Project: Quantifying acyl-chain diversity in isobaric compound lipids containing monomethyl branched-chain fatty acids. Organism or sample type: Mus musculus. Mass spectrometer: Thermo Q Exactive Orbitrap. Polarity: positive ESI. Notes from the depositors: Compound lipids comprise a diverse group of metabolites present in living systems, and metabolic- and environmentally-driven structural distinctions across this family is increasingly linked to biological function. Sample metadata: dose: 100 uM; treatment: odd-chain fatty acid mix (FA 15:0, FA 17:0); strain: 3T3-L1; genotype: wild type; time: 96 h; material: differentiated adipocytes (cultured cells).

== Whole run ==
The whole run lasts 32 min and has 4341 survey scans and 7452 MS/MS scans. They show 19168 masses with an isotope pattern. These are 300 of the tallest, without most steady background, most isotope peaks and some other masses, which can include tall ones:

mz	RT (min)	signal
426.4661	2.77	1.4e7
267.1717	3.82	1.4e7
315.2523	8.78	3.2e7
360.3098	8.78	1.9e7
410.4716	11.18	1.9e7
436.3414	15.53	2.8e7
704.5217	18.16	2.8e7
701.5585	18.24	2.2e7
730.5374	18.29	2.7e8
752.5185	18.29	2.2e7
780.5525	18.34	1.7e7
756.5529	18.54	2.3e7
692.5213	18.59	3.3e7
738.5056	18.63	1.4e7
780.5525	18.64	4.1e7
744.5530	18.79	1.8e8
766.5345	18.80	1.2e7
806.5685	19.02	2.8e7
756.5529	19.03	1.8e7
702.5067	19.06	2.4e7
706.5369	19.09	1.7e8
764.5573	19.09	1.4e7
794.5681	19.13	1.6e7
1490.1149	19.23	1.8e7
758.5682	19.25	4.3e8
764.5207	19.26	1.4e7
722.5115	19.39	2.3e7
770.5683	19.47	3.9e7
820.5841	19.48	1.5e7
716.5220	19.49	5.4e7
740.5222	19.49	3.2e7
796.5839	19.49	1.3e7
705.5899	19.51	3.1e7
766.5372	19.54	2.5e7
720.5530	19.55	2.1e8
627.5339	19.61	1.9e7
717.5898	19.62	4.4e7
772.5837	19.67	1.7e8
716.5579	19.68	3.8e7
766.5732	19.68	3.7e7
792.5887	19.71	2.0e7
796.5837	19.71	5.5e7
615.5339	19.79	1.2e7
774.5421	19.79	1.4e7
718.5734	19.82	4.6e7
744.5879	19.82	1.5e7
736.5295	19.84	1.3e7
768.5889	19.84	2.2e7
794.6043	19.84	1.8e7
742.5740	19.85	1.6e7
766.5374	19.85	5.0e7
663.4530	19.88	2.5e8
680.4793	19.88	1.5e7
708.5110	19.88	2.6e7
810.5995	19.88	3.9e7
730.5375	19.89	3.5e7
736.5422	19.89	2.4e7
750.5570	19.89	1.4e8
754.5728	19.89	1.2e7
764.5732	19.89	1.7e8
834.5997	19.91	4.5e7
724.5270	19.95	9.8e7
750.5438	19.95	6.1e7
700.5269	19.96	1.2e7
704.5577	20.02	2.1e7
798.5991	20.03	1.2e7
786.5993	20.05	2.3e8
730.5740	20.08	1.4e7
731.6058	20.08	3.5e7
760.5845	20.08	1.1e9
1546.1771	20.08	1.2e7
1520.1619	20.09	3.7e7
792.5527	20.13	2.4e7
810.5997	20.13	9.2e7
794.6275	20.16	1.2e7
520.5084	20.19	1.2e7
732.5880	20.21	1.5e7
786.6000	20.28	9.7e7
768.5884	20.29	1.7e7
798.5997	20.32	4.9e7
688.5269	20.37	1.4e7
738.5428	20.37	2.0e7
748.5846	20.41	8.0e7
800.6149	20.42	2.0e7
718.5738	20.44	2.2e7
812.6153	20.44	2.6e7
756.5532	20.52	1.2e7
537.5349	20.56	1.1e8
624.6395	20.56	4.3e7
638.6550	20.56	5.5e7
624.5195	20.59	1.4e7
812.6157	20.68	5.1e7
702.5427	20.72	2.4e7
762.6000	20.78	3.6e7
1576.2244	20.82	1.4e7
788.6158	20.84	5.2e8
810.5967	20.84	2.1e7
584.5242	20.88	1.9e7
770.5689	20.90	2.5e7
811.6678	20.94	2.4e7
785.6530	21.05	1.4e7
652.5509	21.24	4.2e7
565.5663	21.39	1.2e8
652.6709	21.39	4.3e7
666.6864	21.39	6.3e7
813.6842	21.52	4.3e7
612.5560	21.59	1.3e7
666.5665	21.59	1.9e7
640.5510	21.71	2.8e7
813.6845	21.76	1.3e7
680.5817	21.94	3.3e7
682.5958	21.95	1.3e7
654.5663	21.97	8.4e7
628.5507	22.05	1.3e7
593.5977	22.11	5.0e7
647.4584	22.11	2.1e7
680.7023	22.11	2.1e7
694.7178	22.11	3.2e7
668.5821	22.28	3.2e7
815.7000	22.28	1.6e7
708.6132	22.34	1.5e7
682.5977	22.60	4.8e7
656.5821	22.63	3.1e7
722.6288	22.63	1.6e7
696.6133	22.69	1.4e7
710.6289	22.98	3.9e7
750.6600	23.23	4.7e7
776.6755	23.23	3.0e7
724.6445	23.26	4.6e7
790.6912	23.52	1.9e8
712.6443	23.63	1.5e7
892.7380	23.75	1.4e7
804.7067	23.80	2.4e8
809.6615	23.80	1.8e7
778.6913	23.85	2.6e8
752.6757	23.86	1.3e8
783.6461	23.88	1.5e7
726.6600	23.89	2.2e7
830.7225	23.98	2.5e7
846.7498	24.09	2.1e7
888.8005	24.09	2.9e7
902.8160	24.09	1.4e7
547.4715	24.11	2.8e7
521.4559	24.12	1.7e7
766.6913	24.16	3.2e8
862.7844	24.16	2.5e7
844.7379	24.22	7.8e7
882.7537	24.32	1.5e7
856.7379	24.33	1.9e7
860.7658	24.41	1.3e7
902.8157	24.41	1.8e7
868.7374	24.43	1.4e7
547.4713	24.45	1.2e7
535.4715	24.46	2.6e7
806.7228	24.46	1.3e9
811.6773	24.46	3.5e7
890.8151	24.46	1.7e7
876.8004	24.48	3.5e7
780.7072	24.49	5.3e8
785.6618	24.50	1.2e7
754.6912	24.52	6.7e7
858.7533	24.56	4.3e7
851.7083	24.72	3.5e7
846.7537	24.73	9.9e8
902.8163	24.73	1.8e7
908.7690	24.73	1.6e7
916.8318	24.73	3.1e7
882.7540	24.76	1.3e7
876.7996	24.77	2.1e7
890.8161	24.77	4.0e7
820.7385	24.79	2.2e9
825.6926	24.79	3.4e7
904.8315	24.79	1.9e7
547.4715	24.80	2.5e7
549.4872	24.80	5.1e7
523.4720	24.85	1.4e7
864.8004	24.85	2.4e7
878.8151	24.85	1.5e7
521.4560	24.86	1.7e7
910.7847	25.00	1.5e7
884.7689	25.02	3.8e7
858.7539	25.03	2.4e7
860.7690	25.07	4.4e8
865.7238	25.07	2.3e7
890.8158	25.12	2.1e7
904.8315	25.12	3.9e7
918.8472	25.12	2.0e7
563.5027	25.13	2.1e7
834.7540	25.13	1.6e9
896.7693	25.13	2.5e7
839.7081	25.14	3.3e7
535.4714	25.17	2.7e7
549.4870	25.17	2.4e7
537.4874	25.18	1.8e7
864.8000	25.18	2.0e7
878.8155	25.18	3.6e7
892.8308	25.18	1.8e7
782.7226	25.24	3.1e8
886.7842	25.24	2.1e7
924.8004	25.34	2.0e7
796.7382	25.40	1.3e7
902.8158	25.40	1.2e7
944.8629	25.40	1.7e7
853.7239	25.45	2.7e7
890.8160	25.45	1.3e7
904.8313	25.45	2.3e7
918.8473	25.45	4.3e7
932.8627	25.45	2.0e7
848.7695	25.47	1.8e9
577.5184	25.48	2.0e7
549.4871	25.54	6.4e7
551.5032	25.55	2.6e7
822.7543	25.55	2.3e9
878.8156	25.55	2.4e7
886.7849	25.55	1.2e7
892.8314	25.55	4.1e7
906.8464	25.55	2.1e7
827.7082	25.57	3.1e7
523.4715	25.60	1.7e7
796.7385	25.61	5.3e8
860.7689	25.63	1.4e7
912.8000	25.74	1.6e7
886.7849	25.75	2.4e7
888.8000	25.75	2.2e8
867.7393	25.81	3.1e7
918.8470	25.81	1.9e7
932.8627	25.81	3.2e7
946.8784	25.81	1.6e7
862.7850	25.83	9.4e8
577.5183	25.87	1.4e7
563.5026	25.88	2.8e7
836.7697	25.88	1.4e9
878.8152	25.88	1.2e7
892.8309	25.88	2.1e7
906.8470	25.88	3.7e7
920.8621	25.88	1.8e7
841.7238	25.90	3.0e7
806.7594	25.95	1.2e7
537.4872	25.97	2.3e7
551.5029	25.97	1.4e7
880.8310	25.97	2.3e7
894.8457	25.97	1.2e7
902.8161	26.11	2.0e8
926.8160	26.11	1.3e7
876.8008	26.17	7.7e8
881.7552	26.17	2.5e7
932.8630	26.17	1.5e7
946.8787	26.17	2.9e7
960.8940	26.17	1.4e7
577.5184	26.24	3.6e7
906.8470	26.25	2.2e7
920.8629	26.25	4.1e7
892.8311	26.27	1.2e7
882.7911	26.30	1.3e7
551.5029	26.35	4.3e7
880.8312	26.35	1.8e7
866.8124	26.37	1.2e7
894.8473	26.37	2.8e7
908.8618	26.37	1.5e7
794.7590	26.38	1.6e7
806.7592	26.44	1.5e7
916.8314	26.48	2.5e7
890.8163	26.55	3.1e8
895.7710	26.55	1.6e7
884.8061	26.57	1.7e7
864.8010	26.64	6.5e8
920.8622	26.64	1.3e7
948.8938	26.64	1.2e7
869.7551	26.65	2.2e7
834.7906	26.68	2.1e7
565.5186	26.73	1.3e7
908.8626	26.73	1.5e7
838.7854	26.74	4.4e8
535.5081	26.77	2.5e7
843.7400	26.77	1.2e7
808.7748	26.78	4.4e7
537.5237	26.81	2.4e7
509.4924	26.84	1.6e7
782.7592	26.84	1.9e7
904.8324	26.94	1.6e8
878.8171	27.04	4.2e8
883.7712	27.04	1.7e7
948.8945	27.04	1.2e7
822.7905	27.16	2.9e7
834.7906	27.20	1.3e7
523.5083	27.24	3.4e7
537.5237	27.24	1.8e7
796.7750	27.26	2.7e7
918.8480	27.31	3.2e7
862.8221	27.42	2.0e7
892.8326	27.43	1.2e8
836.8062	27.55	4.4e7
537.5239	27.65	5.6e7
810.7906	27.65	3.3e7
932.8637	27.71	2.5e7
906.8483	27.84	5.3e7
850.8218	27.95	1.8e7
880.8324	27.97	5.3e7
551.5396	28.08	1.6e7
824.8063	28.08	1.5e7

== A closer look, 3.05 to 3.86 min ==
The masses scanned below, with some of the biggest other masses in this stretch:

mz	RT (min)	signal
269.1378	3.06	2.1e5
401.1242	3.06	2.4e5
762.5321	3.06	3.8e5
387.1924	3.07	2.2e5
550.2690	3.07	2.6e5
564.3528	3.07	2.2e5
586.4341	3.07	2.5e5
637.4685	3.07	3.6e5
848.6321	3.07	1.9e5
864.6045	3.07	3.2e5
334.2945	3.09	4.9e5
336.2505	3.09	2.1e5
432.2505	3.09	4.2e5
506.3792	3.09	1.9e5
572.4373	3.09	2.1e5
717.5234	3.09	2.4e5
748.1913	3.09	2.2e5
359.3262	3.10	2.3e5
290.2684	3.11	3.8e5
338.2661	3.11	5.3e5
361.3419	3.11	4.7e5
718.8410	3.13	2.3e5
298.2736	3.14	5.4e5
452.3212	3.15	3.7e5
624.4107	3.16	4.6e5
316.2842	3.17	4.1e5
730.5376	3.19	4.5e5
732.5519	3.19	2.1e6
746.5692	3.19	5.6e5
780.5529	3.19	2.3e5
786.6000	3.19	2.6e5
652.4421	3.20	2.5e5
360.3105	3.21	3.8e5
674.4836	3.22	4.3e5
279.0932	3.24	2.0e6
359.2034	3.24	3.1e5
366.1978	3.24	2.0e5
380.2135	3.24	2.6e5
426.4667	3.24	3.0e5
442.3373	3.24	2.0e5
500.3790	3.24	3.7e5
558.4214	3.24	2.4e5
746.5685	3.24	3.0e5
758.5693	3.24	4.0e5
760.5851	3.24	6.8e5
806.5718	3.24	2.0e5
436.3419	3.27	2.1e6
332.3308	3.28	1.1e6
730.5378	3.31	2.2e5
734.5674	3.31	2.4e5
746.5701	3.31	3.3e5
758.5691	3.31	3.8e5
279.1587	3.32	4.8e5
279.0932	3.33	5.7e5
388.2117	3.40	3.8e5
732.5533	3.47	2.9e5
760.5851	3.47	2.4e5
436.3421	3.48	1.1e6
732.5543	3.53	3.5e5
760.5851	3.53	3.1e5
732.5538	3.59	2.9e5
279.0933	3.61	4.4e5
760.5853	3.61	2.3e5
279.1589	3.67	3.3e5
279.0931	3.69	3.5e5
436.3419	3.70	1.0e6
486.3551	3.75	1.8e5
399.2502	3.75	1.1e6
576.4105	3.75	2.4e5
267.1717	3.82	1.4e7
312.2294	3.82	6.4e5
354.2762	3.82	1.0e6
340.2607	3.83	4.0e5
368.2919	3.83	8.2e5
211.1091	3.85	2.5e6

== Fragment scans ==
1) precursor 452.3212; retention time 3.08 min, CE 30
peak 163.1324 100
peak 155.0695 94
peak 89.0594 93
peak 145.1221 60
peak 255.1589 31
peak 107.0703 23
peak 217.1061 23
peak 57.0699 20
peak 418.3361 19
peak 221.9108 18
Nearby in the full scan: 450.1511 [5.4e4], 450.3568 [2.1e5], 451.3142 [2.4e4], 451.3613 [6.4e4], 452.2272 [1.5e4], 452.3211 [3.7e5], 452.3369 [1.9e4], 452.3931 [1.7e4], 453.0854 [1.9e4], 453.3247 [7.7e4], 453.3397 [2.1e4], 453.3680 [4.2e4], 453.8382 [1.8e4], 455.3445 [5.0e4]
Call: Assigned ions: 163.1324 C8H19O3+, 155.0695 C8H11O3+, 145.1221 C8H17O2+, 89.0594 C4H9O2+. [M+NH4]+ of C22H42O8, probably Bis[2-(2-butoxyethoxy)ethyl] hexandioate, CCCCOCCOCCOC(=O)CCCCC(=O)OCCOCCOCCCC.
Possible structures for C22H42O8 [M+NH4]+ (probability): 0.75 Bis[2-(2-butoxyethoxy)ethyl] hexandioate, CCCCOCCOCCOC(=O)CCCCC(=O)OCCOCCOCCCC; 0.25 something else

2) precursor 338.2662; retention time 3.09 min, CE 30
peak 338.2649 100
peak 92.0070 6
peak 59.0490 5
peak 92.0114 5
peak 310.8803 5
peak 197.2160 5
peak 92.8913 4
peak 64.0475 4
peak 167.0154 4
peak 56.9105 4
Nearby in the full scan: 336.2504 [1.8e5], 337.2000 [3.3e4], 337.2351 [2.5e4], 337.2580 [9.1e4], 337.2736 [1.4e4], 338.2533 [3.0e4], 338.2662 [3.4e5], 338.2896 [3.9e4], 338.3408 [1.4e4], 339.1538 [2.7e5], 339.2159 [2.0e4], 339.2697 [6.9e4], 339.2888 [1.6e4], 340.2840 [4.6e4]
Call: Ion formula C18H37NNaO3+; adduct and structure open. This ion alone may not settle the call.

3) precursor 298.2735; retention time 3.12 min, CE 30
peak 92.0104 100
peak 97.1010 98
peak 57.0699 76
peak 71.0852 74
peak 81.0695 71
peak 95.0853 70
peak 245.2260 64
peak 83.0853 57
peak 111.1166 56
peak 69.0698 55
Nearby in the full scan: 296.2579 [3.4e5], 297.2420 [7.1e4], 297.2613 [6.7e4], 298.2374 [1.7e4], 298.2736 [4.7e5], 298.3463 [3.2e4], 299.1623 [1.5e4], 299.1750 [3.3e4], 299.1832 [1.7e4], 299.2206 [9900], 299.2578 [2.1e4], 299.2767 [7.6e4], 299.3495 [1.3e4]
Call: Peaks explained: 245.2260 C18H29+, 97.1010 C7H13+, 95.0853 C7H11+, 81.0695 C6H9+, 71.0852 C5H11+, 57.0699 C4H9+. Ion formula C18H36NO2+; adduct and structure open.

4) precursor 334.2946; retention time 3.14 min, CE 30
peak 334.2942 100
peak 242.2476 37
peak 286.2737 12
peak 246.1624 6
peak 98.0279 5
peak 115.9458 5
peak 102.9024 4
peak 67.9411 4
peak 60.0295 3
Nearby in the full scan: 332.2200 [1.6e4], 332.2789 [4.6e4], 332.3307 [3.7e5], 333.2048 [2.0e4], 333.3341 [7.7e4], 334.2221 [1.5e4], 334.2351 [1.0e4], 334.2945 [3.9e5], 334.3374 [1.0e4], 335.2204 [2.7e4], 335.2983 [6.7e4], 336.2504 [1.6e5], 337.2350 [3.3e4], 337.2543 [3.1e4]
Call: Best ion formula, uncertain: C18H40NO4+.

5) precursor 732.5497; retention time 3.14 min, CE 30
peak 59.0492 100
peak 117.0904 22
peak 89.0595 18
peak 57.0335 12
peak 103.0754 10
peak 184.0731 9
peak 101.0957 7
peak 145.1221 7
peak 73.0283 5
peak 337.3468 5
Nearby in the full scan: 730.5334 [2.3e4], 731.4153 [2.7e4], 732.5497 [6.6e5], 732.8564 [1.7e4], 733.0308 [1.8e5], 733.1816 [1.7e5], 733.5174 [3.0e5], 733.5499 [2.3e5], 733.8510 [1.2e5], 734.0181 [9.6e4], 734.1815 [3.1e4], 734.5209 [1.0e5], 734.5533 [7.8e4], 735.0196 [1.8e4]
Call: Fragments: 117.0904 C6H13O2+, 89.0595 C4H9O2+, 59.0492 C3H7O+. [M+NH4]+ of C36H74O13, probably PPG (12), CC(O)COC(C)COC(C)COC(C)COC(C)COC(C)COC(C)COC(C)COC(C)COC(C)COC(C)COC(C)CO. Class: Organooxygen compounds.
Possible structures for C36H74O13 [M+NH4]+ (probability): 0.89 PPG (12), CC(O)COC(C)COC(C)COC(C)COC(C)COC(C)COC(C)COC(C)COC(C)COC(C)COC(C)COC(C)CO; 0.11 something else

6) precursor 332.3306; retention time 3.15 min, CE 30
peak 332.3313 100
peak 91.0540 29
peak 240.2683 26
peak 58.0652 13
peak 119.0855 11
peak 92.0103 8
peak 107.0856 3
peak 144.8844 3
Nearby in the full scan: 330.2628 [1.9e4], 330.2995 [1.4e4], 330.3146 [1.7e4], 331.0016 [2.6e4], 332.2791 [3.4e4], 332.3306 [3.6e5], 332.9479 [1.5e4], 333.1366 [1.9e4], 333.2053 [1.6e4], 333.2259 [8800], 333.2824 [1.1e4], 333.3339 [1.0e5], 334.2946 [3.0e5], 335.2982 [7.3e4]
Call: Fragments: 240.2683 C16H34N+, 91.0540 C7H7+, 58.0652 C3H8N+. Ion formula C23H42N+; adduct and structure open.

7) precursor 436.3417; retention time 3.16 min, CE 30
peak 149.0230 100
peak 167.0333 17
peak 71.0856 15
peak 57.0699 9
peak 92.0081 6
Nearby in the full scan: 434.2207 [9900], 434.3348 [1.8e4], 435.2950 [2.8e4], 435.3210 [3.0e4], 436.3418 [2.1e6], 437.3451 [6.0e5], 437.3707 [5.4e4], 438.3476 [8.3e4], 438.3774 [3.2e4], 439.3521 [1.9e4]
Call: Fragments: 167.0333 C8H7O4+, 149.0230 C8H5O3+, 71.0856 C5H11+, 57.0699 C4H9+. C26H46NO4+; most likely C26H42O4 as [M+NH4]+. No structure assigned. Class: Benzene and substituted derivatives.
Possible structures for C26H42O4 [M+NH4]+ (probability): 0.11 Dinonyl phthalate, CCCCCCCCCOC(=O)c1ccccc1C(=O)OCCCCCCCCC; 0.05 Octyl decyl phthalate, CCCCCCCCCCOC(=O)c1ccccc1C(=O)OCCCCCCCC; 0.04 1-O-heptyl 2-O-undecyl benzene-1,2-dicarboxylate, CCCCCCCCCCCOC(=O)c1ccccc1C(=O)OCCCCCCC; 0.03 bis(2-ethylheptyl) benzene-1,2-dicarboxylate, CCCCCC(CC)COC(=O)c1ccccc1C(=O)OCC(CC)CCCCC; 0.77 something else

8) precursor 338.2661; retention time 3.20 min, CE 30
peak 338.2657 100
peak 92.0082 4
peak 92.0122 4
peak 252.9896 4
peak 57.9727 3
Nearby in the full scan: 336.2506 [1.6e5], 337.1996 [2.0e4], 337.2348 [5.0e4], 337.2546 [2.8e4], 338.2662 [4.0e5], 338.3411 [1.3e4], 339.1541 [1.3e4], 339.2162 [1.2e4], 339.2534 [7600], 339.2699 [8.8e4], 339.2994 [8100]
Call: Ion formula C18H37NNaO3+; adduct and structure open. This ion alone may not settle the call.

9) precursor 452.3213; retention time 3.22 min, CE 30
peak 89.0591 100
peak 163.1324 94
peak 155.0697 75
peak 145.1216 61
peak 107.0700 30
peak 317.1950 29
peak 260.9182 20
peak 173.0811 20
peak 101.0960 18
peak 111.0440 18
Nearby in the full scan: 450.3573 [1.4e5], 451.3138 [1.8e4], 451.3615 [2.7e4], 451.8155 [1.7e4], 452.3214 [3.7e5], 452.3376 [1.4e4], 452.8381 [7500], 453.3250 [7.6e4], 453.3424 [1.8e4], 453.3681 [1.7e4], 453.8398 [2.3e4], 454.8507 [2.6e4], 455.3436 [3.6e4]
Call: Assigned product ions: 163.1324 C8H19O3+, 89.0591 C4H9O2+. Tentatively Bis[2-(2-butoxyethoxy)ethyl] hexandioate, CCCCOCCOCCOC(=O)CCCCC(=O)OCCOCCOCCCC (C22H42O8, [M+NH4]+).
Possible structures for C22H42O8 [M+NH4]+ (probability): 0.69 Bis[2-(2-butoxyethoxy)ethyl] hexandioate, CCCCOCCOCCOC(=O)CCCCC(=O)OCCOCCOCCCC; 0.03 bis[2-(2-butoxyethoxy)ethyl] 2-propylpropanedioate, CCCCOCCOCCOC(=O)C(CCC)C(=O)OCCOCCOCCCC; 0.28 something else

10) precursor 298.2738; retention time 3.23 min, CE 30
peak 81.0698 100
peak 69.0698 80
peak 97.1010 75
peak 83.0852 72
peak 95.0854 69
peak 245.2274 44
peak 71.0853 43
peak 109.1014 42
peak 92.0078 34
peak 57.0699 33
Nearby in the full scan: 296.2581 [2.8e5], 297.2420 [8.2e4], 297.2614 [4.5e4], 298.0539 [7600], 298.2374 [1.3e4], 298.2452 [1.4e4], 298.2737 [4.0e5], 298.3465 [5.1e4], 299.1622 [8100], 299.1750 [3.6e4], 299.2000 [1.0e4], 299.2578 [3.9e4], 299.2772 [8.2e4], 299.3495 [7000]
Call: Assigned product ions: 97.1010 C7H13+, 95.0854 C7H11+, 83.0852 C6H11+, 81.0698 C6H9+, 71.0853 C5H11+, 69.0698 C5H9+. Ion formula C18H36NO2+; adduct and structure open.

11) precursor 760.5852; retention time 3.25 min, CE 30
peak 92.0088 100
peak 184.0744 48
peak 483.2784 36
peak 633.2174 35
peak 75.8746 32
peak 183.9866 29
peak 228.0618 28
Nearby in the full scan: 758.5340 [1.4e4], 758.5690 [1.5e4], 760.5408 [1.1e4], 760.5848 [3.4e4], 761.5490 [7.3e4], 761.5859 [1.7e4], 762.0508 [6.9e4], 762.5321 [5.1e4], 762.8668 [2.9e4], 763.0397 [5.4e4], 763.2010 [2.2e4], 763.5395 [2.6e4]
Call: Best ion formula, uncertain: C42H83NO8P+. Much of the strong signal is not assigned to this ion.

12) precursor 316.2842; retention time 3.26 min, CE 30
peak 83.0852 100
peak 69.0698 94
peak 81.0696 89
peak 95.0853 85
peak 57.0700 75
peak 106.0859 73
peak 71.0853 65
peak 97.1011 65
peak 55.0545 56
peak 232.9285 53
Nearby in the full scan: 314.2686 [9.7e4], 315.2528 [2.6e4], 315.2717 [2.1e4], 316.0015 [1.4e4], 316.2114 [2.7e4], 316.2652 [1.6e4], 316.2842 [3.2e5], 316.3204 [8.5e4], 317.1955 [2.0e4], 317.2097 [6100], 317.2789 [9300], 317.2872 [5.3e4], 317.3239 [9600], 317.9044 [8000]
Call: Fragment formulas: 83.0852 C6H11+, 69.0698 C5H9+. Ion formula C18H38NO3+; adduct and structure open. Class: Fatty Acyls.

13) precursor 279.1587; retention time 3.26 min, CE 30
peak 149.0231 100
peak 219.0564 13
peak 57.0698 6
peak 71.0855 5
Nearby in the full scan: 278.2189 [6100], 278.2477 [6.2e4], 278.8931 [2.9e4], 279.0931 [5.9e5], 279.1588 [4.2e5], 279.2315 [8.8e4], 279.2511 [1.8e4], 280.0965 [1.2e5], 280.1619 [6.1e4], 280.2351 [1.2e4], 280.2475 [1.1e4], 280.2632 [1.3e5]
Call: Fragment formulas: 149.0231 C8H5O3+, 71.0855 C5H11+, 57.0698 C4H9+. [M+H]+ of C16H22O4; probably Dibutyl phthalate, CCCCOC(=O)c1ccccc1C(=O)OCCCC or a near isomer. Class: Benzene and substituted derivatives. The spectrum may be mixed.

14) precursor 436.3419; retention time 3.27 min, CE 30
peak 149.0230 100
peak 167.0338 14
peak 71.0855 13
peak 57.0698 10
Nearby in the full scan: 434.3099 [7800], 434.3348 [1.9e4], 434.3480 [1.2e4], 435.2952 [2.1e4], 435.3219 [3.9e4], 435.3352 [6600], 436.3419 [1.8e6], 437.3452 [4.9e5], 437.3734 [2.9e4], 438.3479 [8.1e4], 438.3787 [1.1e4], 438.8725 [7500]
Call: Fragments: 167.0338 C8H7O4+, 149.0230 C8H5O3+, 71.0855 C5H11+, 57.0698 C4H9+. C26H46NO4+; most likely C26H42O4 as [M+NH4]+. No structure assigned. Class: Benzene and substituted derivatives.
Possible structures for C26H42O4 [M+NH4]+ (probability): 0.11 Dinonyl phthalate, CCCCCCCCCOC(=O)c1ccccc1C(=O)OCCCCCCCCC; 0.05 Octyl decyl phthalate, CCCCCCCCCCOC(=O)c1ccccc1C(=O)OCCCCCCCC; 0.04 1-O-heptyl 2-O-undecyl benzene-1,2-dicarboxylate, CCCCCCCCCCCOC(=O)c1ccccc1C(=O)OCCCCCCC; 0.03 bis(2-ethylheptyl) benzene-1,2-dicarboxylate, CCCCCC(CC)COC(=O)c1ccccc1C(=O)OCC(CC)CCCCC; 0.77 something else

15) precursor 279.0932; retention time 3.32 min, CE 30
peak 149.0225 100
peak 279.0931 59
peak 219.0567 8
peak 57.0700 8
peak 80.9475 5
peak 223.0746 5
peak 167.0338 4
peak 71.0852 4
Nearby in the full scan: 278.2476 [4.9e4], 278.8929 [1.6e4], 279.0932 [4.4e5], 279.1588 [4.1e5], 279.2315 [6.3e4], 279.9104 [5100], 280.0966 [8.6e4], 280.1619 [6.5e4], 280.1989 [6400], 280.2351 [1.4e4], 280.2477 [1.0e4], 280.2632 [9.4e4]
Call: Best ion formula, uncertain: C18H16OP+. This spectrum alone may not be enough to confirm it. Much of the strong signal is not assigned to this ion. The spectrum may be mixed.

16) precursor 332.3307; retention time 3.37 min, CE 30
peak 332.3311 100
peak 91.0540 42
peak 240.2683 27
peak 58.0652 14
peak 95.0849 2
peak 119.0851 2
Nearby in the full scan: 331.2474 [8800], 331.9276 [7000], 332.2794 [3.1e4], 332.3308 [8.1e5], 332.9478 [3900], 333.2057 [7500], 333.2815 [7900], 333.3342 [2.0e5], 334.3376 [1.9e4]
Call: Peaks explained: 240.2683 C16H34N+, 119.0851 C9H11+, 95.0849 C7H11+, 91.0540 C7H7+, 58.0652 C3H8N+. Ion formula C23H42N+; adduct and structure open. Class: Benzene and substituted derivatives.

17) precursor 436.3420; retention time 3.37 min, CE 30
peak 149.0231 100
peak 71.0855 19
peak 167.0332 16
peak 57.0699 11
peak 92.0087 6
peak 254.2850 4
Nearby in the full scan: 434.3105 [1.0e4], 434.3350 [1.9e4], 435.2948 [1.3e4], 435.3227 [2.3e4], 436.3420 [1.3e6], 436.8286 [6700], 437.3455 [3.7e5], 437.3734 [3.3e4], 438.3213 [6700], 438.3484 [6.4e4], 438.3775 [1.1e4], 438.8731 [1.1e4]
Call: Peaks explained: 149.0231 C8H5O3+, 71.0855 C5H11+. C26H46NO4+; most likely C26H42O4 as [M+NH4]+. No structure assigned. Class: Benzene and substituted derivatives.
Possible structures for C26H42O4 [M+NH4]+ (probability): 0.11 Dinonyl phthalate, CCCCCCCCCOC(=O)c1ccccc1C(=O)OCCCCCCCCC; 0.05 Octyl decyl phthalate, CCCCCCCCCCOC(=O)c1ccccc1C(=O)OCCCCCCCC; 0.04 1-O-heptyl 2-O-undecyl benzene-1,2-dicarboxylate, CCCCCCCCCCCOC(=O)c1ccccc1C(=O)OCCCCCCC; 0.03 bis(2-ethylheptyl) benzene-1,2-dicarboxylate, CCCCCC(CC)COC(=O)c1ccccc1C(=O)OCC(CC)CCCCC; 0.77 something else

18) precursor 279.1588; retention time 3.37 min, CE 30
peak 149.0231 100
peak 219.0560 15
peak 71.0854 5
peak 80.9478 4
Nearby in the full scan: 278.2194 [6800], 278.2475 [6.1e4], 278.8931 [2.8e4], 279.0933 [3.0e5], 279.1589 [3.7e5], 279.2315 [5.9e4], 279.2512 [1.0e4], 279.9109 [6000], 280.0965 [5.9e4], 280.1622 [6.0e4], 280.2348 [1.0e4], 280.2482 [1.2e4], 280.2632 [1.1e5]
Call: Assigned ions: 149.0231 C8H5O3+, 71.0854 C5H11+. Tentatively MEHP, CCCCC(CC)COC(=O)c1ccccc1C(=O)O (C16H22O4, [M+H]+). Class: Benzene and substituted derivatives. The spectrum may be mixed.
Possible structures for C16H22O4 [M+H]+ (probability): 0.64 MEHP, CCCCC(CC)COC(=O)c1ccccc1C(=O)O; 0.04 Octyl hydrogen phthalate, CCCCCCCCOC(=O)c1ccccc1C(=O)O; 0.32 something else

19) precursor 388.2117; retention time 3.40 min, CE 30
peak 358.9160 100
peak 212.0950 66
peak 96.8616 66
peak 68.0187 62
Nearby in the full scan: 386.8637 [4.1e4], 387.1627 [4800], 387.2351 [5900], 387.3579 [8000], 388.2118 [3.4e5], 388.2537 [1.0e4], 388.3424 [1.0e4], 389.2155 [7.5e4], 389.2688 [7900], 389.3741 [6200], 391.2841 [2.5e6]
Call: Best ion formula, uncertain: C22H30NO5+. This scan alone may not settle the call. Much of the strong signal is not assigned to this ion.

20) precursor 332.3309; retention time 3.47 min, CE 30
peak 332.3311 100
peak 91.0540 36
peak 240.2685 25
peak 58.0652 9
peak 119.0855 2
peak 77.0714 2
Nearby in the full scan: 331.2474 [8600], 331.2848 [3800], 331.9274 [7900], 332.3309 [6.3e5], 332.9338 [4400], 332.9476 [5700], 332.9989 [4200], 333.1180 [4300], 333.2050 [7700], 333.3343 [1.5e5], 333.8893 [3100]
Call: Fragment formulas: 240.2685 C16H34N+, 91.0540 C7H7+, 58.0652 C3H8N+. Ion formula C23H42N+; adduct and structure open. Class: Benzene and substituted derivatives.

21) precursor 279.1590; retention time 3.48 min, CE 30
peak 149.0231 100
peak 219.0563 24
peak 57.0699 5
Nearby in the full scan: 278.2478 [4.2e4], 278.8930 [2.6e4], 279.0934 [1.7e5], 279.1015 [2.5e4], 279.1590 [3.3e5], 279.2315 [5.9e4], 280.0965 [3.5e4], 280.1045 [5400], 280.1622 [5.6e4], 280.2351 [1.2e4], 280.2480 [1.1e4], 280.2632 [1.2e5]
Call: Tentatively MEHP, CCCCC(CC)COC(=O)c1ccccc1C(=O)O (C16H22O4, [M+H]+). Class: Benzene and substituted derivatives. This scan alone may not settle the call.
Possible structures for C16H22O4 [M+H]+ (probability): 0.62 MEHP, CCCCC(CC)COC(=O)c1ccccc1C(=O)O; 0.03 Octyl hydrogen phthalate, CCCCCCCCOC(=O)c1ccccc1C(=O)O; 0.35 something else

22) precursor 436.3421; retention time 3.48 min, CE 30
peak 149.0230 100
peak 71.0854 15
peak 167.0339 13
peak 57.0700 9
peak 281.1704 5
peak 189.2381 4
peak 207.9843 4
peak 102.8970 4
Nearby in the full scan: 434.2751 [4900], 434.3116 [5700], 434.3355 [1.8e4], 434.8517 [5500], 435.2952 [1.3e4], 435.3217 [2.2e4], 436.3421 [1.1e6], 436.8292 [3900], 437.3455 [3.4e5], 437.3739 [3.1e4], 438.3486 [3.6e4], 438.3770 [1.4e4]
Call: C26H46NO4+; most likely C26H42O4 as [M+NH4]+. No structure assigned. Class: Benzene and substituted derivatives.
Possible structures for C26H42O4 [M+NH4]+ (probability): 0.11 Dinonyl phthalate, CCCCCCCCCOC(=O)c1ccccc1C(=O)OCCCCCCCCC; 0.05 Octyl decyl phthalate, CCCCCCCCCCOC(=O)c1ccccc1C(=O)OCCCCCCCC; 0.04 1-O-heptyl 2-O-undecyl benzene-1,2-dicarboxylate, CCCCCCCCCCCOC(=O)c1ccccc1C(=O)OCCCCCCC; 0.03 bis(2-ethylheptyl) benzene-1,2-dicarboxylate, CCCCCC(CC)COC(=O)c1ccccc1C(=O)OCC(CC)CCCCC; 0.77 something else

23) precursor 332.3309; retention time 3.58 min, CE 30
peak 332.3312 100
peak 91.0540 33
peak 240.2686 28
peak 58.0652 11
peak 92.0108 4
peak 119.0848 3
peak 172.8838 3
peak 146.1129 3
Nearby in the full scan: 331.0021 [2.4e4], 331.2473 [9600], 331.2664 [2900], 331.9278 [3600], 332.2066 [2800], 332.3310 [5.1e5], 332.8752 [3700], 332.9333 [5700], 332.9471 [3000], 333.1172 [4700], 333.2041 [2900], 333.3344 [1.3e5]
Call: Assigned ions: 240.2686 C16H34N+, 91.0540 C7H7+. Ion formula C23H42N+; adduct and structure open. Class: Benzene and substituted derivatives.

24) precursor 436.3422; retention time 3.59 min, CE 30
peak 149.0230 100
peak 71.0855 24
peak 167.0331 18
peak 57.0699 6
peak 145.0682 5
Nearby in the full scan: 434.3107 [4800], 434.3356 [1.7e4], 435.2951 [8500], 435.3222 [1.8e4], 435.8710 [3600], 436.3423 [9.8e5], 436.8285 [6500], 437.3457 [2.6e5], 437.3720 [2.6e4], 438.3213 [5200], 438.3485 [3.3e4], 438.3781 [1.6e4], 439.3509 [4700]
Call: C26H46NO4+; most likely C26H42O4 as [M+NH4]+. No structure assigned.
Possible structures for C26H42O4 [M+NH4]+ (probability): 0.11 Dinonyl phthalate, CCCCCCCCCOC(=O)c1ccccc1C(=O)OCCCCCCCCC; 0.05 Octyl decyl phthalate, CCCCCCCCCCOC(=O)c1ccccc1C(=O)OCCCCCCCC; 0.04 1-O-heptyl 2-O-undecyl benzene-1,2-dicarboxylate, CCCCCCCCCCCOC(=O)c1ccccc1C(=O)OCCCCCCC; 0.03 bis(2-ethylheptyl) benzene-1,2-dicarboxylate, CCCCCC(CC)COC(=O)c1ccccc1C(=O)OCC(CC)CCCCC; 0.77 something else

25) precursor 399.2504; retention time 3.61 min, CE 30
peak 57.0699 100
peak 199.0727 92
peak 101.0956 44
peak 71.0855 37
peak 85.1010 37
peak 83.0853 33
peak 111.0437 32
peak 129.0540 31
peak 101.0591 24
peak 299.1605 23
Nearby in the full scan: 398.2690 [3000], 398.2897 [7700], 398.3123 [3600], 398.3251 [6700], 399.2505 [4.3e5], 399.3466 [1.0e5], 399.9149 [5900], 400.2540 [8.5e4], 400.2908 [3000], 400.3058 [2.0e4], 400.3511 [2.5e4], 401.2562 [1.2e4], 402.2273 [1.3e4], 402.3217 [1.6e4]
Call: Assigned product ions: 199.0727 C6H16O5P+, 57.0699 C4H9+. C18H39O7P, seen as [M+H]+; assigned to Tri(butoxyethyl)phosphate, CCCCOCCOP(=O)(OCCOCCCC)OCCOCCCC.
Possible structures for C18H39O7P [M+H]+ (probability): 0.96 Tri(butoxyethyl)phosphate, CCCCOCCOP(=O)(OCCOCCCC)OCCOCCCC; 0.04 something else

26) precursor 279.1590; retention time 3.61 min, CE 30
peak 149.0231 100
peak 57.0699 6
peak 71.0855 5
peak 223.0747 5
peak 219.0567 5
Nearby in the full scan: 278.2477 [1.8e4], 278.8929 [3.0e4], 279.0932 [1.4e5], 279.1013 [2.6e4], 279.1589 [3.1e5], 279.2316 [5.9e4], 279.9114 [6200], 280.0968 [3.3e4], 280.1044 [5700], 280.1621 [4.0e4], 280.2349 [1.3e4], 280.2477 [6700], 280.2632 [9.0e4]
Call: Fragments: 149.0231 C8H5O3+, 57.0699 C4H9+. Tentatively MEHP, CCCCC(CC)COC(=O)c1ccccc1C(=O)O (C16H22O4, [M+H]+). Class: Benzene and substituted derivatives.
Possible structures for C16H22O4 [M+H]+ (probability): 0.65 MEHP, CCCCC(CC)COC(=O)c1ccccc1C(=O)O; 0.04 Octyl hydrogen phthalate, CCCCCCCCOC(=O)c1ccccc1C(=O)O; 0.31 something else

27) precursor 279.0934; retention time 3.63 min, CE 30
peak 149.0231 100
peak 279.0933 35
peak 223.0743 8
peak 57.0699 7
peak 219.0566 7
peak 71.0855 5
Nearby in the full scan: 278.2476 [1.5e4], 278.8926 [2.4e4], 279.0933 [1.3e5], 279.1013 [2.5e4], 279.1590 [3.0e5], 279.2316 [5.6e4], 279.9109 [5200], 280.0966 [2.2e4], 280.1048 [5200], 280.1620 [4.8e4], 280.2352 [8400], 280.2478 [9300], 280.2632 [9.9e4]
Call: Best ion formula, uncertain: C18H16OP+. This scan alone may not settle the call. Much of the strong signal is not assigned to this ion. The spectrum may be mixed.

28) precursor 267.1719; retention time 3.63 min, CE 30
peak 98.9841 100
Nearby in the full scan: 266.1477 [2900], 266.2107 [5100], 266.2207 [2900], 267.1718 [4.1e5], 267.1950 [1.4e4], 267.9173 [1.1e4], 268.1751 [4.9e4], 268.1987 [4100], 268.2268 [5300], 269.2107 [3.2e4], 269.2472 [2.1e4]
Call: C12H27O4P, seen as [M+H]+; assigned to Tributyl phosphate, CCCCOP(=O)(OCCCC)OCCCC. Class: Organic phosphoric acids and derivatives.
Possible structures for C12H27O4P [M+H]+ (probability): 0.90 Tributyl phosphate, CCCCOP(=O)(OCCCC)OCCCC; 0.10 something else

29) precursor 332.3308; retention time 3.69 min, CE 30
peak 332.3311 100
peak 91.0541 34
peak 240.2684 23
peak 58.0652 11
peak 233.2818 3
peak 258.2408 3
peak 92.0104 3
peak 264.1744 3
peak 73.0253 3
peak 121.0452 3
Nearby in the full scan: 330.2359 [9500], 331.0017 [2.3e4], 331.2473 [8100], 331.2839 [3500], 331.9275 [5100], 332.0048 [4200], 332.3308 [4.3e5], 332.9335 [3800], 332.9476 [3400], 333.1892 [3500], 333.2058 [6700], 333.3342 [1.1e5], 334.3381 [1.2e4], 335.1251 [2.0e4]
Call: Fragments: 240.2684 C16H34N+, 91.0541 C7H7+. [M]+ of C23H42N: Benzyl-dimethyl-tetradecylammonium, CCCCCCCCCCCCCC[N+](C)(C)Cc1ccccc1, or an isomer much like it. Class: Benzene and substituted derivatives.

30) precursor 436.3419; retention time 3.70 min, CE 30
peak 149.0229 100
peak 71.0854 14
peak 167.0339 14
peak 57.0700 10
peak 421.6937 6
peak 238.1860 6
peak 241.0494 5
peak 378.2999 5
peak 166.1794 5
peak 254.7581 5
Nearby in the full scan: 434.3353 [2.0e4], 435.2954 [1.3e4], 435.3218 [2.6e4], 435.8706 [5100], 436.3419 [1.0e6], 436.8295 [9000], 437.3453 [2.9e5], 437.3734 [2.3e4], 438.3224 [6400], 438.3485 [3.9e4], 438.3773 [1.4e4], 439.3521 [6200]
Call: Fragment formulas: 378.2999 C23H40NO3+, 167.0339 C8H7O4+, 149.0229 C8H5O3+, 71.0854 C5H11+, 57.0700 C4H9+. C26H46NO4+; most likely C26H42O4 as [M+NH4]+. No structure assigned. Class: Benzene and substituted derivatives.
Possible structures for C26H42O4 [M+NH4]+ (probability): 0.11 Dinonyl phthalate, CCCCCCCCCOC(=O)c1ccccc1C(=O)OCCCCCCCCC; 0.05 Octyl decyl phthalate, CCCCCCCCCCOC(=O)c1ccccc1C(=O)OCCCCCCCC; 0.04 1-O-heptyl 2-O-undecyl benzene-1,2-dicarboxylate, CCCCCCCCCCCOC(=O)c1ccccc1C(=O)OCCCCCCC; 0.03 bis(2-ethylheptyl) benzene-1,2-dicarboxylate, CCCCCC(CC)COC(=O)c1ccccc1C(=O)OCC(CC)CCCCC; 0.77 something else

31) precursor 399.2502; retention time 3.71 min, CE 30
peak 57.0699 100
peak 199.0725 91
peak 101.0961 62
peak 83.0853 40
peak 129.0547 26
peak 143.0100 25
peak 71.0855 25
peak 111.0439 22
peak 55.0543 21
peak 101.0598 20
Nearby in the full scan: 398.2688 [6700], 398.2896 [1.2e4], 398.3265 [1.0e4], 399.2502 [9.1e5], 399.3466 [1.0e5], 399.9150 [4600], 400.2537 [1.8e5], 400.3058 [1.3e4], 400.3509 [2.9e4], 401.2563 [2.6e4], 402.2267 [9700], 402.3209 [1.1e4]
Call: Fragment formulas: 199.0725 C6H16O5P+, 57.0699 C4H9+. C18H39O7P, seen as [M+H]+; assigned to Tri(butoxyethyl)phosphate, CCCCOCCOP(=O)(OCCOCCCC)OCCOCCCC.
Possible structures for C18H39O7P [M+H]+ (probability): 0.95 Tri(butoxyethyl)phosphate, CCCCOCCOP(=O)(OCCOCCCC)OCCOCCCC; 0.05 something else

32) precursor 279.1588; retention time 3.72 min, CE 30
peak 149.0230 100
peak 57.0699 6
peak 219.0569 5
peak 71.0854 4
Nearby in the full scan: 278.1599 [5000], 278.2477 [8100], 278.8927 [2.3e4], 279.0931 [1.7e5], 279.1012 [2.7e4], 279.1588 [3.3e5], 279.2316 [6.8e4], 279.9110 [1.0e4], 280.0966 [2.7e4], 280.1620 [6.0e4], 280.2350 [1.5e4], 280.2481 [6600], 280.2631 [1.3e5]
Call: Peaks explained: 149.0230 C8H5O3+, 57.0699 C4H9+. [M+H]+ of C16H22O4; probably Dibutyl phthalate, CCCCOC(=O)c1ccccc1C(=O)OCCCC or a near isomer. Class: Benzene and substituted derivatives.

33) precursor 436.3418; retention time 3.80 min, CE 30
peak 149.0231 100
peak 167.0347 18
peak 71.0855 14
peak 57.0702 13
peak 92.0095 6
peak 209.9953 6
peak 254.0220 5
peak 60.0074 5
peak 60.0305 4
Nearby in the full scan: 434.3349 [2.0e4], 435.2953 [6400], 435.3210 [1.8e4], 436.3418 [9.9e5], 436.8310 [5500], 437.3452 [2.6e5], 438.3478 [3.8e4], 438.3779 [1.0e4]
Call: Peaks explained: 149.0231 C8H5O3+, 71.0855 C5H11+, 57.0702 C4H9+. C26H46NO4+; most likely C26H42O4 as [M+NH4]+. No structure assigned. Class: Benzene and substituted derivatives.
Possible structures for C26H42O4 [M+NH4]+ (probability): 0.11 Dinonyl phthalate, CCCCCCCCCOC(=O)c1ccccc1C(=O)OCCCCCCCCC; 0.05 Octyl decyl phthalate, CCCCCCCCCCOC(=O)c1ccccc1C(=O)OCCCCCCCC; 0.04 1-O-heptyl 2-O-undecyl benzene-1,2-dicarboxylate, CCCCCCCCCCCOC(=O)c1ccccc1C(=O)OCCCCCCC; 0.03 bis(2-ethylheptyl) benzene-1,2-dicarboxylate, CCCCCC(CC)COC(=O)c1ccccc1C(=O)OCC(CC)CCCCC; 0.77 something else

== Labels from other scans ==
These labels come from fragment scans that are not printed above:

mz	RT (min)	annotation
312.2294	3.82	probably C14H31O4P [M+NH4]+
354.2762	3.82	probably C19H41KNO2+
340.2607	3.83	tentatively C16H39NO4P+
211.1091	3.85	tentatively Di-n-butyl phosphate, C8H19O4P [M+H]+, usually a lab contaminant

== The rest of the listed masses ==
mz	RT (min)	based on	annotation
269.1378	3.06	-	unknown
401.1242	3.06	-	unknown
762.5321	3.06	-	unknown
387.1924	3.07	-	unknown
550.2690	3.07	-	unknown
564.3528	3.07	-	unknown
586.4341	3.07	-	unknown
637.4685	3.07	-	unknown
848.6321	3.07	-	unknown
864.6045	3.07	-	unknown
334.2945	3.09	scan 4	tentatively C18H40NO4+
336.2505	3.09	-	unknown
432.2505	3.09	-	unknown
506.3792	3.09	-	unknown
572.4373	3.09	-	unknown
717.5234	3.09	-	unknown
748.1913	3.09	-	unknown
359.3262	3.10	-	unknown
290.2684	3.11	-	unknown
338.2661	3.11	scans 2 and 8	probably C18H37NNaO3+
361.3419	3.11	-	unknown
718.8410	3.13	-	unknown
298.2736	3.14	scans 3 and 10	C18H36NO2+
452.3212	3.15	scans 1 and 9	likely Bis[2-(2-butoxyethoxy)ethyl] hexandioate, C22H42O8 [M+NH4]+, usually a lab contaminant
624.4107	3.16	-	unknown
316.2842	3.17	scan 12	C18H38NO3+
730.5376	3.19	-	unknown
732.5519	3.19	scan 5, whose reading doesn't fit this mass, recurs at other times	unknown (perhaps background, or a peak's tail)
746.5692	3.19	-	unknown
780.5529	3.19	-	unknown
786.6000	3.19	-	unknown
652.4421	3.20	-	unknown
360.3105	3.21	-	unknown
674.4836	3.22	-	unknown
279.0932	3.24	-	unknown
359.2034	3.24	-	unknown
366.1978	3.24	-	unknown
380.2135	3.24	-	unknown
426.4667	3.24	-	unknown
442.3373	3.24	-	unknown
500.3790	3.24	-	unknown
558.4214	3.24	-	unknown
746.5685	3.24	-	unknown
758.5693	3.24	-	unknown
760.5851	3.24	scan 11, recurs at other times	tentatively C42H83NO8P+ (the spectrum may be mixed) (perhaps background, or a peak's tail)
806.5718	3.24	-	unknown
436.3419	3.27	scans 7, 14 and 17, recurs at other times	probably C26H42O4 [M+NH4]+ (perhaps background, or a peak's tail)
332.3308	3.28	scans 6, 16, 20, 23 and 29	Benzyl-dimethyl-tetradecylammonium or an isomer, C23H42N [M]+, usually a lab contaminant
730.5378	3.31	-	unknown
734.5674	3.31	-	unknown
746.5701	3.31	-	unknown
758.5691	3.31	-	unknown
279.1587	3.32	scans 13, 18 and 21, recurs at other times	likely Dibutyl phthalate or an isomer, C16H22O4 [M+H]+ (the spectrum may be mixed), usually a lab contaminant (perhaps background, or a peak's tail)
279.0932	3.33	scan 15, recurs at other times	tentatively C18H16OP+ (the spectrum may be mixed) (perhaps background, or a peak's tail)
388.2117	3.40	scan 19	tentatively C22H30NO5+ (the spectrum may be mixed)
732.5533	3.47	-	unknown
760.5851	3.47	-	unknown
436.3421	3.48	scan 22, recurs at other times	probably C26H42O4 [M+NH4]+ (perhaps background, or a peak's tail)
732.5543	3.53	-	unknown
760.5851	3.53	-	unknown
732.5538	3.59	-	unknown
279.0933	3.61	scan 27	tentatively C18H16OP+ (the spectrum may be mixed)
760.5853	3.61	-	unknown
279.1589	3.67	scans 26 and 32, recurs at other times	likely Dibutyl phthalate or an isomer, C16H22O4 [M+H]+, usually a lab contaminant (perhaps background, or a peak's tail)
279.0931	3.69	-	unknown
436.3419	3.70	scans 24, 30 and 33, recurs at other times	probably C26H42O4 [M+NH4]+ (perhaps background, or a peak's tail)
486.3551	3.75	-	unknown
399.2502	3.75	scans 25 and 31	Tri(butoxyethyl)phosphate, C18H39O7P [M+H]+, usually a lab contaminant
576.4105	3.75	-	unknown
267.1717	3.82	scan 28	Tributyl phosphate, C12H27O4P [M+H]+, usually a lab contaminant
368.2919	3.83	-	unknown